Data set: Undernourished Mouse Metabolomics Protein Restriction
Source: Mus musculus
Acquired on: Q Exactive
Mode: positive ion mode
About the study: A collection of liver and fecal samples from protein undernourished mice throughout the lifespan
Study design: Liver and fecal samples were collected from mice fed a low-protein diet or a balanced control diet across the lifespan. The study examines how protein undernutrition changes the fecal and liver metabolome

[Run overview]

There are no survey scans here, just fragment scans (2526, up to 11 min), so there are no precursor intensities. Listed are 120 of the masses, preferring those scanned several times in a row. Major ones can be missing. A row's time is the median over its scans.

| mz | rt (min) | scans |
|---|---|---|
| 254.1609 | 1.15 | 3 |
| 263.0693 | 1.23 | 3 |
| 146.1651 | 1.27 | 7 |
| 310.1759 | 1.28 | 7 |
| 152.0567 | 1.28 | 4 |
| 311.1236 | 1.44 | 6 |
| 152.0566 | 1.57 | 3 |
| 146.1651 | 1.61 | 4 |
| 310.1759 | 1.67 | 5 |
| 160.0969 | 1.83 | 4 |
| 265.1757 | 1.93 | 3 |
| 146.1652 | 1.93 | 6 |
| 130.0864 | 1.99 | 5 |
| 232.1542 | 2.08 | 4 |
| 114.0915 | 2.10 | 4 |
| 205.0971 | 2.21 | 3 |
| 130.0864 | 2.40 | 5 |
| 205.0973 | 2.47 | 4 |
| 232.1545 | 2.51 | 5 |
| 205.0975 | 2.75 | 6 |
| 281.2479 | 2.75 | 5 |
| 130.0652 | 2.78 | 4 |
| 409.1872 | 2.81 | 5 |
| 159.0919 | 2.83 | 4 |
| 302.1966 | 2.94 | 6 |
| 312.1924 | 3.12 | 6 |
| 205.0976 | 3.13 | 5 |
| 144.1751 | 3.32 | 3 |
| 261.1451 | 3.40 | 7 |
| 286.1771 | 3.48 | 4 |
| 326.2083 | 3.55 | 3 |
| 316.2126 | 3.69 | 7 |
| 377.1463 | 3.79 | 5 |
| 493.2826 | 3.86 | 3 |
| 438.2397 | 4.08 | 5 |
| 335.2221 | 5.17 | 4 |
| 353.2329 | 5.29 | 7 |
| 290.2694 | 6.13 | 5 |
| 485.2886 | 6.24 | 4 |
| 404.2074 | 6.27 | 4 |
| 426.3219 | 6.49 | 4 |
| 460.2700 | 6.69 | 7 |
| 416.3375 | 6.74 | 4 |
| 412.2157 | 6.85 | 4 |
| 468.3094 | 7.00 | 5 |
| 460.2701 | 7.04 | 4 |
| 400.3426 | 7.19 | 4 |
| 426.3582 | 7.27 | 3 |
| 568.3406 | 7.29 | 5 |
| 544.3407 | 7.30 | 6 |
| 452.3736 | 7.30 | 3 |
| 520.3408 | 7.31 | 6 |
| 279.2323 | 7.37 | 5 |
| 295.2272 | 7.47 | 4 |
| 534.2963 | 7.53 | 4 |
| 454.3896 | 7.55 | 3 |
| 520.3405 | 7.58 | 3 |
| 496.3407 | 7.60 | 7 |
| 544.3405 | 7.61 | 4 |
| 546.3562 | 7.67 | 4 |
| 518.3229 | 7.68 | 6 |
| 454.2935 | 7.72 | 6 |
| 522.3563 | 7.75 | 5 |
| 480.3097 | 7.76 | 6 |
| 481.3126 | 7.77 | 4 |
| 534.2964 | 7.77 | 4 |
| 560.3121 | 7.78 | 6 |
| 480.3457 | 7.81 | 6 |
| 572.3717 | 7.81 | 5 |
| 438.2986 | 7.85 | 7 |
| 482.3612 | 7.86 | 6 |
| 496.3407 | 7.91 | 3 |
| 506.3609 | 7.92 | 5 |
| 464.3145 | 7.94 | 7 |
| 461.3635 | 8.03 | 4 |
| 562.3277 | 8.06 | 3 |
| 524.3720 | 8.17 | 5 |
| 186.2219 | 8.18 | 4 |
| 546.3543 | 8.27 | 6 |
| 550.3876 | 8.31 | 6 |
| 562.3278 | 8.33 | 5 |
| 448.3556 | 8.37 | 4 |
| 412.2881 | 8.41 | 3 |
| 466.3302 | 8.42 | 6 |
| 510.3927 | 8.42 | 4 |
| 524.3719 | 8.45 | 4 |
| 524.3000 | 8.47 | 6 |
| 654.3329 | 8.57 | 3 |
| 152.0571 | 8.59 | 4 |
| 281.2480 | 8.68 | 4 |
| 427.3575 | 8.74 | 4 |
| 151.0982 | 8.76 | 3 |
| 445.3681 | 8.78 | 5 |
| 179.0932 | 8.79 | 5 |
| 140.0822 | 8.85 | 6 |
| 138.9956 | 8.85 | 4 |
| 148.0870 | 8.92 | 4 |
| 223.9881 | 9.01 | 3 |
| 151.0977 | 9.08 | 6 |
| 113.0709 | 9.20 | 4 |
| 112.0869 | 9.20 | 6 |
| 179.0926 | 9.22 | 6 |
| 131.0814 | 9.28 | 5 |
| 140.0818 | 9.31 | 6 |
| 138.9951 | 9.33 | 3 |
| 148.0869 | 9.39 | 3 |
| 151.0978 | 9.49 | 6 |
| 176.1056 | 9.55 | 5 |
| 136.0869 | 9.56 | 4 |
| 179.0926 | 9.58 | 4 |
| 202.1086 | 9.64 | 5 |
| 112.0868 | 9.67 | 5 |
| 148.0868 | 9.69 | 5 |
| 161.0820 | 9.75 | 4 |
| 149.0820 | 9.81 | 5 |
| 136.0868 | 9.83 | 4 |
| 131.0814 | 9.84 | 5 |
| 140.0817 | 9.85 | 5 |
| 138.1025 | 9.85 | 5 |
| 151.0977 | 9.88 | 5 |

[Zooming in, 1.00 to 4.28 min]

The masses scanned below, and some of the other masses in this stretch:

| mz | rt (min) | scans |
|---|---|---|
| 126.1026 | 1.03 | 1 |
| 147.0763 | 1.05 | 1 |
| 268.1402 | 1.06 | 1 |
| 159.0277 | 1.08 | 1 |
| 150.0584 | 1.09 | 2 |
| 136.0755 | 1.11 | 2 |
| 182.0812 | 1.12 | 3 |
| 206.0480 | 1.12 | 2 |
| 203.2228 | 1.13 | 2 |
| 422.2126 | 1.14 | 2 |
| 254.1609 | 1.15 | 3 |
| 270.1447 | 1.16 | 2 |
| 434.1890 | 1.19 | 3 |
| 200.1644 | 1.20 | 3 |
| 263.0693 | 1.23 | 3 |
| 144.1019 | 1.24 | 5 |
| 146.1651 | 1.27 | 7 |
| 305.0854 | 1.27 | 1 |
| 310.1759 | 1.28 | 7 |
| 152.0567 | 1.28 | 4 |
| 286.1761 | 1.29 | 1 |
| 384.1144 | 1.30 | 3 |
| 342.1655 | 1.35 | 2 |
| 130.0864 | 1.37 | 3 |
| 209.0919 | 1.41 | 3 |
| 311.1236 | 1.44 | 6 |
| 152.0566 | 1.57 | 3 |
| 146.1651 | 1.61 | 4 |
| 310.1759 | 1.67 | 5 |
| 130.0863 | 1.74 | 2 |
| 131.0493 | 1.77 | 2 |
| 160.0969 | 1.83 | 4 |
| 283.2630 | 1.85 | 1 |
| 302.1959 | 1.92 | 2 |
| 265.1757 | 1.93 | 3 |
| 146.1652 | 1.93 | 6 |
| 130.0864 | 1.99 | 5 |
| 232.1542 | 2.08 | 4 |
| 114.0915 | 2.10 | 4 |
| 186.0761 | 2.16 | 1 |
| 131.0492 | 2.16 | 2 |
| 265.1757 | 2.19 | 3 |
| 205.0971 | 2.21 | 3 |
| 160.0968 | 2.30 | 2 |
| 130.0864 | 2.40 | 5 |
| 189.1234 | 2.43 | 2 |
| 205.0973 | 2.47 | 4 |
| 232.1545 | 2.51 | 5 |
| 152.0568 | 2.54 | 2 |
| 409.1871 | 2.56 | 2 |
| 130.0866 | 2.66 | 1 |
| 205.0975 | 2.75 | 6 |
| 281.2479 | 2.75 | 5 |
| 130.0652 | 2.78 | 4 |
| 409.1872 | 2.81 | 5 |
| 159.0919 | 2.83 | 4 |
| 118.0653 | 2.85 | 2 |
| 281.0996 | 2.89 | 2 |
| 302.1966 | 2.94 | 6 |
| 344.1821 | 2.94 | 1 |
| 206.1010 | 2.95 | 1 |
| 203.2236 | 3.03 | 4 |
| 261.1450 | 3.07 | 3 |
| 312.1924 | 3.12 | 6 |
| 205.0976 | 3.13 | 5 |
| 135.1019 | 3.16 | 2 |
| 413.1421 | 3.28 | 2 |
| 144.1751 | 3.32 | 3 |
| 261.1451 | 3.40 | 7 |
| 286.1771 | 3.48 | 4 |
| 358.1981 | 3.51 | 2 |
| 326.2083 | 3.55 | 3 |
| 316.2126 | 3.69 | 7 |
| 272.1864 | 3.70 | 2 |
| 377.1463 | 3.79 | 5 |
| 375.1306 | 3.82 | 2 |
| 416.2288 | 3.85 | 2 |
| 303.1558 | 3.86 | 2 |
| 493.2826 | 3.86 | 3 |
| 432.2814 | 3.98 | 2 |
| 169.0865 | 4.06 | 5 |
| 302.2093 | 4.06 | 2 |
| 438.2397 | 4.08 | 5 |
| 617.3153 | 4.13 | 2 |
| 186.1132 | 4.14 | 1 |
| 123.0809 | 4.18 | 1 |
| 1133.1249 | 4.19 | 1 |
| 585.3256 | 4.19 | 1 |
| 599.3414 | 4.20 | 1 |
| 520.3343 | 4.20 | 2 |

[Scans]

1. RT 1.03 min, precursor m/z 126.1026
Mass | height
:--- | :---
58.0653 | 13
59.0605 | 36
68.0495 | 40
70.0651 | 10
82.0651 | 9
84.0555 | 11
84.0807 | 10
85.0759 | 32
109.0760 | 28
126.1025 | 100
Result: The ion is C6H12N3+.
Peak assignments: 126.1025 C6H12N3+ (precursor); 109.0760 C6H9N2+ (loss of NH3); 85.0759 C4H9N2+ (loss of C2H3N); 84.0807 C5H10N+ (loss of CH2N2); 84.0555 C3H6N3+ (loss of C3H6); 82.0651 C5H8N+ (loss of CH4N2); 70.0651 C4H8N+ (loss of C2H4N2); 68.0495 C4H6N+ (loss of C2H6N2); 59.0605 C2H7N2+ (loss of C4H5N); 58.0653 C3H8N+ (loss of C3H4N2)

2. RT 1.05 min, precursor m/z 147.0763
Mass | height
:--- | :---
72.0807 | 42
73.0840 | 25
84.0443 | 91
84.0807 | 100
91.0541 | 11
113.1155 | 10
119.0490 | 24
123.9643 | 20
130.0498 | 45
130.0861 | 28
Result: The ion is C5H11N2O3+.

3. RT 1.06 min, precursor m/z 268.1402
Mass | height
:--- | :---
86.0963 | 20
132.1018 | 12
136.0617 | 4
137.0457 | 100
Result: Ion C11H18N5O3+, likely [M+H]+ of C11H17N5O3; structure open. Class: Carboxylic acids and derivatives.
Peak assignments: 137.0457 C5H5N4O+ (loss of C6H13NO2); 132.1018 C6H14NO2+ (loss of C5H4N4O); 86.0963 C5H12N+ (loss of C6H6N4O3)

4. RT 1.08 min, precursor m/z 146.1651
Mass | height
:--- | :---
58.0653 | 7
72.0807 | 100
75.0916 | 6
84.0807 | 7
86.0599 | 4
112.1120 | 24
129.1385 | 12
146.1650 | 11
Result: Neutral formula C7H19N3 ([M+H]+); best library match spermidine, SMILES NCCCCNCCCN. Belongs to Organic nitrogen compounds / Organonitrogen compounds.
Peak assignments: 146.1650 C7H20N3+ (precursor); 129.1385 C7H17N2+ (loss of NH3); 75.0916 C3H11N2+ (loss of C4H9N); 72.0807 C4H10N+ (loss of C3H10N2); 58.0653 C3H8N+ (loss of C4H12N2)

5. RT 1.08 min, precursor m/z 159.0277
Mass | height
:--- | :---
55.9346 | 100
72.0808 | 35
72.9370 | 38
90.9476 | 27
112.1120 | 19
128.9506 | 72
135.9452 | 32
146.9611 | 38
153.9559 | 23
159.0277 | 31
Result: Likely inorganic or metal-containing ion.

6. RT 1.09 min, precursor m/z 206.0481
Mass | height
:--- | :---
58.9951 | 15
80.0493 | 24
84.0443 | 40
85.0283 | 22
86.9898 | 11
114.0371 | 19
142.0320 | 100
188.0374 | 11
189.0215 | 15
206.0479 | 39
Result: Ion C7H12NO4S+, likely [M+H]+ of C7H11NO4S; structure open. Class: Carboxylic acids and derivatives.
Peak assignments: 206.0479 C7H12NO4S+ (precursor); 189.0215 C7H9O4S+ (loss of NH3); 188.0374 C7H10NO3S+ (loss of H2O); 142.0320 C6H8NOS+ (loss of CH2O2 + H2O); 114.0371 C5H8NS+ (loss of C2H4O4); 86.9898 C3H3OS+ (loss of C4H9NO3); 85.0283 C4H5O2+ (loss of C3H7NO2S); 84.0443 C4H6NO+ (loss of C3H6O3S); 80.0493 C5H6N+ (loss of C2H6O4S); 58.9951 C2H3S+ (loss of C5H9NO4)
Possible structures for C7H11NO4S [M+H]+ (probability): 4-[[(1R)-1-carboxy-2-sulfanylethyl]amino]but-2-enoic acid, O=C(O)C=CCNC(CS)C(=O)O (17%); O=C(O)CCC1NC(C(=O)O)CS1 (in silico) (13%); 4-[(2R)-2-amino-2-carboxyethyl]sulfanylbut-2-enoic acid, NC(CSCC=CC(=O)O)C(=O)O (4%); none of these (66%)

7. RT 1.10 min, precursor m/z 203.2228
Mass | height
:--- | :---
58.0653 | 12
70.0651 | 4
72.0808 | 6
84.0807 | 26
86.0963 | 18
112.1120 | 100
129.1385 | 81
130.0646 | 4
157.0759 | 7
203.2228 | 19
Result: C10H26N4, seen as [M+H]+. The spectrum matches Spermine, NCCCNCCCCNCCCN (MSI level 2). A positional isomer or stereoisomer could give the same spectrum. Class: Organonitrogen compounds.
Peak assignments: 203.2228 C10H27N4+ (precursor); 129.1385 C7H17N2+ (loss of C3H10N2); 84.0807 C5H10N+; 72.0808 C4H10N+ (loss of C6H17N3); 70.0651 C4H8N+; 58.0653 C3H8N+ (loss of C7H19N3)

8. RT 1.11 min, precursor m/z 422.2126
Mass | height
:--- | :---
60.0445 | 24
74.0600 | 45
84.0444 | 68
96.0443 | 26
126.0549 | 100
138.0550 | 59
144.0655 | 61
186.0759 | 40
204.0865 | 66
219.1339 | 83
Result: Ion C17H32N3O9+, likely [M+H]+ of C17H31N3O9; structure open. Class: Organooxygen compounds.
Peak assignments: 219.1339 C9H19N2O4+; 204.0865 C8H14NO5+; 186.0759 C8H12NO4+; 144.0655 C6H10NO3+; 138.0550 C7H8NO2+; 126.0549 C6H8NO2+; 96.0443 C5H6NO+; 84.0444 C4H6NO+; 74.0600 C3H8NO+; 60.0445 C2H6NO+
Possible structures for C17H31N3O9 [M+H]+ (probability): CC(=O)NC1C(OC(C)C(N)C(=O)NC(C(=O)O)C(C)C)OC(CO)C(O)C1O (in silico) (17%); none of these (83%)

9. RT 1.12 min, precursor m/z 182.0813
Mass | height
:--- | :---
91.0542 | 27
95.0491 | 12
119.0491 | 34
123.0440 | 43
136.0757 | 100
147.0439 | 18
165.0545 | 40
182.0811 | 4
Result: The ion is C9H12NO3+. Class: Carboxylic acids and derivatives.
Peak assignments: 182.0811 C9H12NO3+ (precursor); 165.0545 C9H9O3+ (loss of NH3); 147.0439 C9H7O2+ (loss of H2O + NH3); 136.0757 C8H10NO+ (loss of CH2O2); 123.0440 C7H7O2+ (loss of C2H5NO); 119.0491 C8H7O+ (loss of CH5NO2); 95.0491 C6H7O+ (loss of C3H5NO2); 91.0542 C7H7+ (loss of C2H5NO3)

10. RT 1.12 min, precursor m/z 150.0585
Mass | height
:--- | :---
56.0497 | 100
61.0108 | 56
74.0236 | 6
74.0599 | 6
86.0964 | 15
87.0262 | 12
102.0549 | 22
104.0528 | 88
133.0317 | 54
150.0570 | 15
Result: Methionine, C5H11NO2S, [M+H]+, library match (level 2). SMILES CSCCC(N)C(=O)O Isomers are not excluded. Class: Carboxylic acids and derivatives.
Peak assignments: 150.0570 C5H12NO2S+ (precursor); 133.0317 C5H9O2S+ (loss of NH3); 104.0528 C4H10NS+ (loss of CH2O2); 102.0549 C4H8NO2+ (loss of CH4S); 87.0262 C4H7S+ (loss of CH5NO2); 74.0599 C3H8NO+ (loss of C2H4OS); 74.0236 C2H4NO2+ (loss of C3H8S); 61.0108 C2H5S+ (loss of C3H7NO2); 56.0497 C3H6N+ (loss of C2H6O2S)

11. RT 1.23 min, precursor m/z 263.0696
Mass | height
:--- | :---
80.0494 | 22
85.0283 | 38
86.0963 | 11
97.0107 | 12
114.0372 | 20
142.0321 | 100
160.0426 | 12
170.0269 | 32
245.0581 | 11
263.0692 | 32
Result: The ion is C9H15N2O5S+. Class: Carboxylic acids and derivatives.
Peak assignments: 263.0692 C9H15N2O5S+ (precursor); 245.0581 C9H13N2O4S+ (loss of H2O); 170.0269 C7H8NO2S+ (loss of C2H7NO3); 160.0426 C6H10NO2S+ (loss of C3H5NO3); 142.0321 C6H8NOS+ (loss of C3H7NO4); 114.0372 C5H8NS+ (loss of C4H7NO5); 97.0107 C5H5S+ (loss of C4H10N2O5); 86.0963 C5H12N+ (loss of C4H3NO5S); 85.0283 C4H5O2+ (loss of C5H10N2O3S); 80.0494 C5H6N+ (loss of C4H9NO5S)
Possible structures for C9H16N2O6S [M+H-H2O]+ (probability): O=C(O)CCC(O)NC(CS)C(=O)NCC(=O)O (in silico) (16%); none of these (84%)

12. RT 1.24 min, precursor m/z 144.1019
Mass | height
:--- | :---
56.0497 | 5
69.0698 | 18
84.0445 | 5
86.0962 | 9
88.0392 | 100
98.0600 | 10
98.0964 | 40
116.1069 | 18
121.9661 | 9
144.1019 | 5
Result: The ion is C7H14NO2+.
Peak assignments: 144.1019 C7H14NO2+ (precursor); 116.1069 C6H14NO+ (loss of CO); 98.0964 C6H12N+ (loss of CH2O2); 98.0600 C5H8NO+ (loss of C2H6O); 88.0392 C3H6NO2+ (loss of C4H8); 86.0962 C5H12N+ (loss of C2H2O2); 84.0445 C4H6NO+ (loss of C3H8O); 69.0698 C5H9+ (loss of C2H5NO2); 56.0497 C3H6N+ (loss of C4H8O2)

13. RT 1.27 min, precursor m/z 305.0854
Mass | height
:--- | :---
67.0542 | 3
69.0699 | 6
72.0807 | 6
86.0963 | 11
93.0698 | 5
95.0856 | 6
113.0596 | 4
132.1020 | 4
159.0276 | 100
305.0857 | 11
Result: Mass differences fit C6H10O4 to 159.0276. Low-mass fragments fit 95.0856 C7H11+, 86.0963 C5H12N+, 72.0807 C4H10N+, 69.0699 C5H9+.

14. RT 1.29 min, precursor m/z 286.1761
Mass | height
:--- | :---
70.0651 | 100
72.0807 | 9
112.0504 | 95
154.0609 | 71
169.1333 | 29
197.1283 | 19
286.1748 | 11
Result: Ion C13H24N3O4+, likely [M+H]+ of C13H23N3O4; structure open. Class: Carboxylic acids and derivatives.
Peak assignments: 286.1748 C13H24N3O4+ (precursor); 197.1283 C10H17N2O2+ (loss of C3H7NO2); 169.1333 C9H17N2O+ (loss of C4H7NO3); 154.0609 C6H8N3O2+ (loss of C7H16O2); 112.0504 C4H6N3O+ (loss of C9H18O3); 72.0807 C4H10N+; 70.0651 C4H8N+

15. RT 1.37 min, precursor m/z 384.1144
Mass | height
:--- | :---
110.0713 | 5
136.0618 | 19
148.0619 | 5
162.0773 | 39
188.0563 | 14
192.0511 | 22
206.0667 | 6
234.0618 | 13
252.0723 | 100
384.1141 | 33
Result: C14H17N5O8, seen as [M+H]+. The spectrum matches S-N6-succinyladenosine, O=C(O)CC(Nc1ncnc2c1ncn2C1OC(CO)C(O)C1O)C(=O)O (MSI level 2). No standard was run, so an isomer is possible. Compound class: Purine nucleosides.
Peak assignments: 384.1141 C14H18N5O8+ (precursor); 252.0723 C9H10N5O4+ (loss of C5H8O4); 162.0773 C7H8N5+; 148.0619 C6H6N5+; 136.0618 C5H6N5+ protonated adenine

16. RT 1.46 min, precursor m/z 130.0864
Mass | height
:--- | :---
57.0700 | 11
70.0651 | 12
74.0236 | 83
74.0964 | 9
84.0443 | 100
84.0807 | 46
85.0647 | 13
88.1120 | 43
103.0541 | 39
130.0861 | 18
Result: The ion is C6H12NO2+. Class: Carboxylic acids and derivatives. May be an in-source fragment.
Peak assignments: 130.0861 C6H12NO2+ (precursor); 85.0647 C5H9O+ (loss of CH3NO); 84.0807 C5H10N+ (loss of CH2O2); 84.0443 C4H6NO+ (loss of C2H6O); 74.0964 C4H12N+ (loss of C2O2); 74.0236 C2H4NO2+ (loss of C4H8); 70.0651 C4H8N+ (loss of C2H4O2); 57.0700 C4H9+ (loss of C2H3NO2)

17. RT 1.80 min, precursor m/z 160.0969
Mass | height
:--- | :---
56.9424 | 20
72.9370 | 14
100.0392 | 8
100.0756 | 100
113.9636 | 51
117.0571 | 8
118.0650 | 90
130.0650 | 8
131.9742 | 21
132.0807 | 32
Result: Ion C7H14NO3+, likely [M+H]+ of C7H13NO3; structure open. Some main peaks are unassigned, so the spectrum may be mixed.

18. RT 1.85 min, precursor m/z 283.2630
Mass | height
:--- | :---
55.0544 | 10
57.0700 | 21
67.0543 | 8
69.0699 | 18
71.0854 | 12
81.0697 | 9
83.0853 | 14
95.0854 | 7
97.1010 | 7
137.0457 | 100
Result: The ion is C18H35O2+. Some main peaks are unassigned, so the spectrum may be mixed.

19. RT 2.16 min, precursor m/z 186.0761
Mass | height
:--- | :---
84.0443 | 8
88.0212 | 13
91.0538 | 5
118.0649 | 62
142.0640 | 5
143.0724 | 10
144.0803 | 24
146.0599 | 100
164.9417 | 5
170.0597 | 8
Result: Low-mass fragments fit 118.0649 C8H8N+, 84.0443 C4H6NO+.

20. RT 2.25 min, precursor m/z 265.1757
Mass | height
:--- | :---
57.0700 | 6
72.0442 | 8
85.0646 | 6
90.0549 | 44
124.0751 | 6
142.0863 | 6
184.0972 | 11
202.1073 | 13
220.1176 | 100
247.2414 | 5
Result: Ion C11H25N2O5+, likely [M+NH4]+ of C11H21NO5; structure open. Class: Carboxylic acids and derivatives.
Peak assignments: 220.1176 C9H18NO5+ (loss of C2H7N); 202.1073 C9H16NO4+; 184.0972 C9H14NO3+; 142.0863 C7H12NO2+; 124.0751 C7H10NO+; 90.0549 C3H8NO2+ (loss of C8H17NO3); 85.0646 C5H9O+ (loss of C6H16N2O4); 72.0442 C3H6NO+ (loss of C8H19NO4); 57.0700 C4H9+
Possible structures for C11H21NO5 [M+NH4]+ (probability): CCOC(=O)CCNC(=O)C(O)C(C)(C)CO (18%); CCOCC(C)(C)C(O)C(=O)NCCC(=O)O (4%); none of these (78%)

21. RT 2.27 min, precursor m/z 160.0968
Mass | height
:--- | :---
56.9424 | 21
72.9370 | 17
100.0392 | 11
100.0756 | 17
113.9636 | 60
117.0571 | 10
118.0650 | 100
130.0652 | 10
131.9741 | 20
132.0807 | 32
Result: Ion C7H14NO3+, likely [M+H]+ of C7H13NO3; structure open. Some main peaks are unassigned, so the spectrum may be mixed.

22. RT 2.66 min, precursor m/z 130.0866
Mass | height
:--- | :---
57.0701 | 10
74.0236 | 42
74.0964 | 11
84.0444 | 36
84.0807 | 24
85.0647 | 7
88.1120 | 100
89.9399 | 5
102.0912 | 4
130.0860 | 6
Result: Ion C6H12NO2+, likely [M+H]+ of C6H11NO2; structure open.
Peak assignments: 130.0860 C6H12NO2+ (precursor); 102.0912 C5H12NO+ (loss of CO); 85.0647 C5H9O+ (loss of CH3NO); 84.0807 C5H10N+ (loss of CH2O2); 84.0444 C4H6NO+ (loss of C2H6O); 74.0964 C4H12N+ (loss of C2O2); 74.0236 C2H4NO2+ (loss of C4H8); 57.0701 C4H9+ (loss of C2H3NO2)

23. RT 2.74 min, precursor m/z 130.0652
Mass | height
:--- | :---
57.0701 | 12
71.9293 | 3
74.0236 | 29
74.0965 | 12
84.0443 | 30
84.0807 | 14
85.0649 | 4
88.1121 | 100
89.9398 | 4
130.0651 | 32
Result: Ion formula probably C9H8N+. May be an in-source fragment.

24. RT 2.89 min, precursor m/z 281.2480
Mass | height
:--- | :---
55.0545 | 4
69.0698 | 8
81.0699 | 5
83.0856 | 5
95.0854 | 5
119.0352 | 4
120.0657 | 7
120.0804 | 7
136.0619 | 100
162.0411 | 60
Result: The ion is C18H33O2+. Some main peaks are unassigned, so the spectrum may be mixed.

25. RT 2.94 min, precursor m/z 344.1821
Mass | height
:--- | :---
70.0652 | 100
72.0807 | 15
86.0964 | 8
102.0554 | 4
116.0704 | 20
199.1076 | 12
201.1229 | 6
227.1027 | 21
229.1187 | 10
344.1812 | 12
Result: Likely Pro-Glu-Val, CC(C)C(NC(=O)C(CCC(=O)O)NC(=O)C1CCCN1)C(=O)O or a close isomer (C15H25N3O6, [M+H]+).
Peak assignments: 344.1812 C15H26N3O6+ (precursor); 229.1187 C10H17N2O4+ (loss of C5H9NO2); 227.1027 C10H15N2O4+ (loss of C5H11NO2); 201.1229 C9H17N2O3+ (loss of C6H9NO3); 199.1076 C9H15N2O3+ (loss of C6H11NO3); 116.0704 C5H10NO2+; 102.0554 C4H8NO2+; 86.0964 C5H12N+; 72.0807 C4H10N+; 70.0652 C4H8N+

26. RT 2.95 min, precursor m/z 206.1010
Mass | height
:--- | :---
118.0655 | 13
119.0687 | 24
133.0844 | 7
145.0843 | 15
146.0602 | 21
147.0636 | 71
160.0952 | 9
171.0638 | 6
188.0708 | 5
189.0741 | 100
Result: The ion is C11H13N2O2+. The selected precursor is its M+1 isotope peak.

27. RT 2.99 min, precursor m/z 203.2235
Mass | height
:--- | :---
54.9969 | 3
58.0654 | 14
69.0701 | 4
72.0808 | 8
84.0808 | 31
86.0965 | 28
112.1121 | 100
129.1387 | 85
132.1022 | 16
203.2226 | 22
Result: The ion is C10H27N4+. Class: Organonitrogen compounds.
Peak assignments: 203.2226 C10H27N4+ (precursor); 129.1387 C7H17N2+ (loss of C3H10N2); 86.0965 C5H12N+ (loss of C5H15N3); 84.0808 C5H10N+; 72.0808 C4H10N+ (loss of C6H17N3); 58.0654 C3H8N+ (loss of C7H19N3)

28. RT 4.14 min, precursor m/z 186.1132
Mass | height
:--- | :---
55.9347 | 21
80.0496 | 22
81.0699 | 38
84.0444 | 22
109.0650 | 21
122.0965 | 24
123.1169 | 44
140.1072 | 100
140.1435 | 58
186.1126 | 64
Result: The ion is C9H16NO3+.
Peak assignments: 186.1126 C9H16NO3+ (precursor); 140.1072 C8H14NO+ (loss of CH2O2); 122.0965 C8H12N+ (loss of CH2O2 + H2O); 109.0650 C7H9O+ (loss of C2H7NO2); 84.0444 C4H6NO+ (loss of C5H10O2); 81.0699 C6H9+ (loss of C3H7NO3); 80.0496 C5H6N+ (loss of C4H10O3)
Possible structures for C9H15NO3 [M+H]+ (probability): 2-Hepteneoylglycine, CCCCC=CC(=O)C(N)C(=O)O (6%); 3-(2-methylpropyl)-5-oxopyrrolidine-2-carboxylic acid, CC(C)CC1CC(=O)NC1C(=O)O (4%); none of these (90%)

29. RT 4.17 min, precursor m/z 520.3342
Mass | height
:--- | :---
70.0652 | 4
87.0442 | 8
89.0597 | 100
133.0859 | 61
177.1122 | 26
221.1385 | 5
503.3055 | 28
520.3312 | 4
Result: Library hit: undecaethylene glycol; C22H46O12; [M+NH4]+; C(COCCOCCOCCOCCOCCOCCO)OCCOCCOCCOCCO. (Organic oxygen compounds > Organooxygen compounds).
Peak assignments: 520.3312 C22H50NO12+ (precursor); 503.3055 C22H47O12+ (loss of NH3); 221.1385 C10H21O5+; 177.1122 C8H17O4+; 133.0859 C6H13O3+; 89.0597 C4H9O2+; 87.0442 C4H7O2+

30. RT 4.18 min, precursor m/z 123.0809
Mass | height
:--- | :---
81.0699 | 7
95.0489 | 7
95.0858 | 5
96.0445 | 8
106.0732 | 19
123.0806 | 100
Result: Ion C8H11O+, likely [M+H]+ of C8H10O; structure open.

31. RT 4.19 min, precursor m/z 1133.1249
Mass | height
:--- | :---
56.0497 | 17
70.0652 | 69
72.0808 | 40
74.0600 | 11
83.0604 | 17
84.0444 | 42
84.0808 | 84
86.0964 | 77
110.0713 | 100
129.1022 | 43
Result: Low-mass fragments fit 129.1022 C6H13N2O+, 110.0713 C5H8N3+, 86.0964 C5H12N+, 84.0808 C5H10N+, 84.0444 C4H6NO+, 83.0604 C4H7N2+, 74.0600 C3H8NO+, 72.0808 C4H10N+, 70.0652 C4H8N+, 56.0497 C3H6N+.

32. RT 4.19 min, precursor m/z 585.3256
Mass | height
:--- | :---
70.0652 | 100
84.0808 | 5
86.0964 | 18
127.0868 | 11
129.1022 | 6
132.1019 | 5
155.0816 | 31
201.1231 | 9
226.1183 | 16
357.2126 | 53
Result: Ion C26H45N6O9+, likely [M+H]+ of C26H44N6O9; structure open. Class: Polypeptides.
Peak assignments: 226.1183 C10H16N3O3+; 201.1231 C9H17N2O3+; 155.0816 C7H11N2O2+; 132.1019 C6H14NO2+; 129.1022 C6H13N2O+; 127.0868 C6H11N2O+; 86.0964 C5H12N+; 84.0808 C5H10N+; 70.0652 C4H8N+

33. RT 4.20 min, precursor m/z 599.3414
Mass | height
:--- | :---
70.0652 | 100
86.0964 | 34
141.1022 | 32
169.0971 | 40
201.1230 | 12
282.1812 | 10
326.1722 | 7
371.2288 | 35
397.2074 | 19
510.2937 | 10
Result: Ion C27H47N6O9+, likely [M+H]+ of C27H46N6O9; structure open. Class: Polypeptides.
Peak assignments: 510.2937 C24H40N5O7+ (loss of C3H7NO2); 397.2074 C18H29N4O6+; 326.1722 C15H24N3O5+; 282.1812 C14H24N3O3+; 201.1230 C9H17N2O3+; 169.0971 C8H13N2O2+; 141.1022 C7H13N2O+; 86.0964 C5H12N+; 70.0652 C4H8N+

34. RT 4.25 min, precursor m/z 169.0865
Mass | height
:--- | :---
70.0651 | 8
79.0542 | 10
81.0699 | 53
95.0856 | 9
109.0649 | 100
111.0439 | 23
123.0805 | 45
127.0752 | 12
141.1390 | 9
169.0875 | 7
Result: Ion C9H13O3+, likely [M+H]+ of C9H12O3; structure open.
Peak assignments: 169.0875 C9H13O3+ (precursor); 127.0752 C7H11O2+ (loss of C2H2O); 123.0805 C8H11O+ (loss of CH2O2); 111.0439 C6H7O2+ (loss of C3H6O); 109.0649 C7H9O+ (loss of C2H4O2); 95.0856 C7H11+ (loss of C2H2O3); 81.0699 C6H9+ (loss of C3H4O3); 79.0542 C6H7+ (loss of C3H6O3)
Possible structures for C9H12O3 [M+H]+ (probability): 3-methyl-2-(3-oxobutyl)-2H-furan-5-one, CC(=O)CCC1OC(=O)C=C1C (40%); 3,5-dimethyl-5-(2-oxopropyl)furan-2-one, CC(=O)CC1(C)C=C(C)C(=O)O1 (10%); CC(=O)CCC1=C(C)COC1=O (in silico) (5%); none of these (45%)

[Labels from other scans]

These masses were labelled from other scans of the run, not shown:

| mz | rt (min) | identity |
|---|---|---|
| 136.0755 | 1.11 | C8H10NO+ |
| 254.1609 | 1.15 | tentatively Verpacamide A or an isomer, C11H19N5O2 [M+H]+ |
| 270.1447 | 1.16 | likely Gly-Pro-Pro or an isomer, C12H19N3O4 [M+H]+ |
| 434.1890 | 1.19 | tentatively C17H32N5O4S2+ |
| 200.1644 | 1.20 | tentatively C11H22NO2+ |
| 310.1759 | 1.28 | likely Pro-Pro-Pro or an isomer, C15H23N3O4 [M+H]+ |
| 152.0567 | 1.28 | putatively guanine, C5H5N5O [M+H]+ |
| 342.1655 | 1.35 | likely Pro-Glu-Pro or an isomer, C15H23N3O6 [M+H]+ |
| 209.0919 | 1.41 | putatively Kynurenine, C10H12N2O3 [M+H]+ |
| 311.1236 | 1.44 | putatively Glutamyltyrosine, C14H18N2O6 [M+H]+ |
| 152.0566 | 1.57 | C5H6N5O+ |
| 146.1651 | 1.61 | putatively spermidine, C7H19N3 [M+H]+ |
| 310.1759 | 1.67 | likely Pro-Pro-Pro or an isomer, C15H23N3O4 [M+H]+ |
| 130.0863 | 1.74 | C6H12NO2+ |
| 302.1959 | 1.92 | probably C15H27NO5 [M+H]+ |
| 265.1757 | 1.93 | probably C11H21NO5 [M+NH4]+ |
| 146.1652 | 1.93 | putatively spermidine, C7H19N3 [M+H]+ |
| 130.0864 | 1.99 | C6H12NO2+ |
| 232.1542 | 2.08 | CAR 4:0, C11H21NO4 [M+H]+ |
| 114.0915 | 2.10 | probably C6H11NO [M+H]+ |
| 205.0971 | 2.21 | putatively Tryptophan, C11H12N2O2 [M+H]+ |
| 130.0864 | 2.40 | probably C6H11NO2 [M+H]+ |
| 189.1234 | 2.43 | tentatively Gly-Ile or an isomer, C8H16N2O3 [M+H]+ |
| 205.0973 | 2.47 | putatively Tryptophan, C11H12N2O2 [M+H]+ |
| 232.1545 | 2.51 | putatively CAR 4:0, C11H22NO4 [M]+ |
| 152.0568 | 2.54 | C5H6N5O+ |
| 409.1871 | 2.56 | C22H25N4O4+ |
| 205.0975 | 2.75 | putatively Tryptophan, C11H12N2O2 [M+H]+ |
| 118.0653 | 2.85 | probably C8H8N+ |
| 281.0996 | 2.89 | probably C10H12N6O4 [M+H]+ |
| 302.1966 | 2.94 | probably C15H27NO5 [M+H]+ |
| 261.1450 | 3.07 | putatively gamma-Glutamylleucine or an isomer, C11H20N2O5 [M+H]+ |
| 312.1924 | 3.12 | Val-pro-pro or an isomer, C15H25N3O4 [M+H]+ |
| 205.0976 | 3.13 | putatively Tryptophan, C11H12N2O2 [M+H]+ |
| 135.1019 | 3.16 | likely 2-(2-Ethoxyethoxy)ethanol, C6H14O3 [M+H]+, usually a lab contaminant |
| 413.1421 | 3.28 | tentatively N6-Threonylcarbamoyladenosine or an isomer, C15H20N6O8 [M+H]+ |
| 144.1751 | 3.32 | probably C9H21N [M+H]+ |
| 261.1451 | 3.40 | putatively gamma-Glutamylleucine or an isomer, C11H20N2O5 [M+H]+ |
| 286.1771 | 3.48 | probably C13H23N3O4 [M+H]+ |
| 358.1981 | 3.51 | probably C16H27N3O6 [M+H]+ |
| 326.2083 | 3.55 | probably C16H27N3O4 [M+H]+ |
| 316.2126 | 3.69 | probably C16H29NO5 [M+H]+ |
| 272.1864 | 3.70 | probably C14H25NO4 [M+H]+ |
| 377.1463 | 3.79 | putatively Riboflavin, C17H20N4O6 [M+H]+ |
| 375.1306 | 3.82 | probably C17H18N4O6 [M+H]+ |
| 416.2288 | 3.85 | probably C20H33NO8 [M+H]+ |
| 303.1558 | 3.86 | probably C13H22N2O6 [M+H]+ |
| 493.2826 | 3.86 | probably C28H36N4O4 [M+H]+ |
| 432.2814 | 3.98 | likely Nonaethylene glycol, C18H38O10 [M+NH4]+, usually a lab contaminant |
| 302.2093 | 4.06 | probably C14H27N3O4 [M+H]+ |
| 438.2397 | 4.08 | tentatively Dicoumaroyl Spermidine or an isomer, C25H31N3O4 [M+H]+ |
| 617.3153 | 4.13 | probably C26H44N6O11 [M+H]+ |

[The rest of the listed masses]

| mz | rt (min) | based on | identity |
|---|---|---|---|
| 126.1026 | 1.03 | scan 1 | C6H12N3+ |
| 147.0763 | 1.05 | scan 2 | probably C5H11N2O3+ |
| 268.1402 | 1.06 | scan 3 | probably C11H17N5O3 [M+H]+ |
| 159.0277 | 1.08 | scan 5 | probably an inorganic or metal-containing ion |
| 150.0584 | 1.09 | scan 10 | putatively Methionine, C5H11NO2S [M+H]+ |
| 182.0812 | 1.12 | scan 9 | C9H12NO3+ |
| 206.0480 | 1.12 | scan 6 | probably C7H11NO4S [M+H]+ |
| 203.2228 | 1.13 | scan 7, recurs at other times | putatively Spermine, C10H26N4 [M+H]+ (perhaps background, or a peak's tail) |
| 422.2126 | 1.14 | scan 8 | probably C17H31N3O9 [M+H]+ |
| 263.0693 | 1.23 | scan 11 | C9H15N2O5S+ |
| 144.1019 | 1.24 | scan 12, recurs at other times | C7H14NO2+ (perhaps background, or a peak's tail) |
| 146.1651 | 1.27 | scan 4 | putatively spermidine, C7H19N3 [M+H]+ |
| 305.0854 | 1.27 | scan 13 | unknown |
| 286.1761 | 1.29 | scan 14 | probably C13H23N3O4 [M+H]+ |
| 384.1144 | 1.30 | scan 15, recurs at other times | putatively S-N6-succinyladenosine, C14H17N5O8 [M+H]+ (perhaps background, or a peak's tail) |
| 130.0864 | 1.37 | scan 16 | C6H12NO2+ |
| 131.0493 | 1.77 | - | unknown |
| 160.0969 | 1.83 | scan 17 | probably C7H13NO3 [M+H]+ (the spectrum may be mixed) |
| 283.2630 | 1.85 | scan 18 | probably C18H35O2+ (the spectrum may be mixed) |
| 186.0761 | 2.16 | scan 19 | unknown |
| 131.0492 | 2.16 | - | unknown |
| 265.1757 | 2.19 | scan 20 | probably C11H21NO5 [M+NH4]+ |
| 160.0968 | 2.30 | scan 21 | probably C7H13NO3 [M+H]+ (the spectrum may be mixed) |
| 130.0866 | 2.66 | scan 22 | probably C6H11NO2 [M+H]+ |
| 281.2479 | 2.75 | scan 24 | probably C18H33O2+ (the spectrum may be mixed) |
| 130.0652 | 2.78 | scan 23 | tentatively C9H8N+ |
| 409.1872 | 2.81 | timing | probably [2M+H]+ of the molecule that gives 205.0975 (putatively Tryptophan) |
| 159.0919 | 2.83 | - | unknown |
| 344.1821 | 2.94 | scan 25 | likely Pro-Glu-Val or an isomer, C15H25N3O6 [M+H]+ |
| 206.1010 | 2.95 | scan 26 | perhaps an isotope peak of C11H13N2O2+ |
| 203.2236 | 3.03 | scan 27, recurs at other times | C10H27N4+ (perhaps background, or a peak's tail) |
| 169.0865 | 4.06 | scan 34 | probably C9H12O3 [M+H]+ |
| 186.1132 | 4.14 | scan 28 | C9H16NO3+ |
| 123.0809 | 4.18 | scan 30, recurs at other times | probably C8H10O [M+H]+ (perhaps background, or a peak's tail) |
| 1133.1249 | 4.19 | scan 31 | unknown |
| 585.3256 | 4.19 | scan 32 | probably C26H44N6O9 [M+H]+ |
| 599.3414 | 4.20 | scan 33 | probably C27H46N6O9 [M+H]+ |
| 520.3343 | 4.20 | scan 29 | putatively undecaethylene glycol, C22H46O12 [M+NH4]+, usually a lab contaminant |

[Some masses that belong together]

- At 2.75 min, 2 masses probably come from one molecule, putatively Tryptophan (C11H12N2O2): 205.0975 [M+H]+ and 409.1872 [2M+H]+.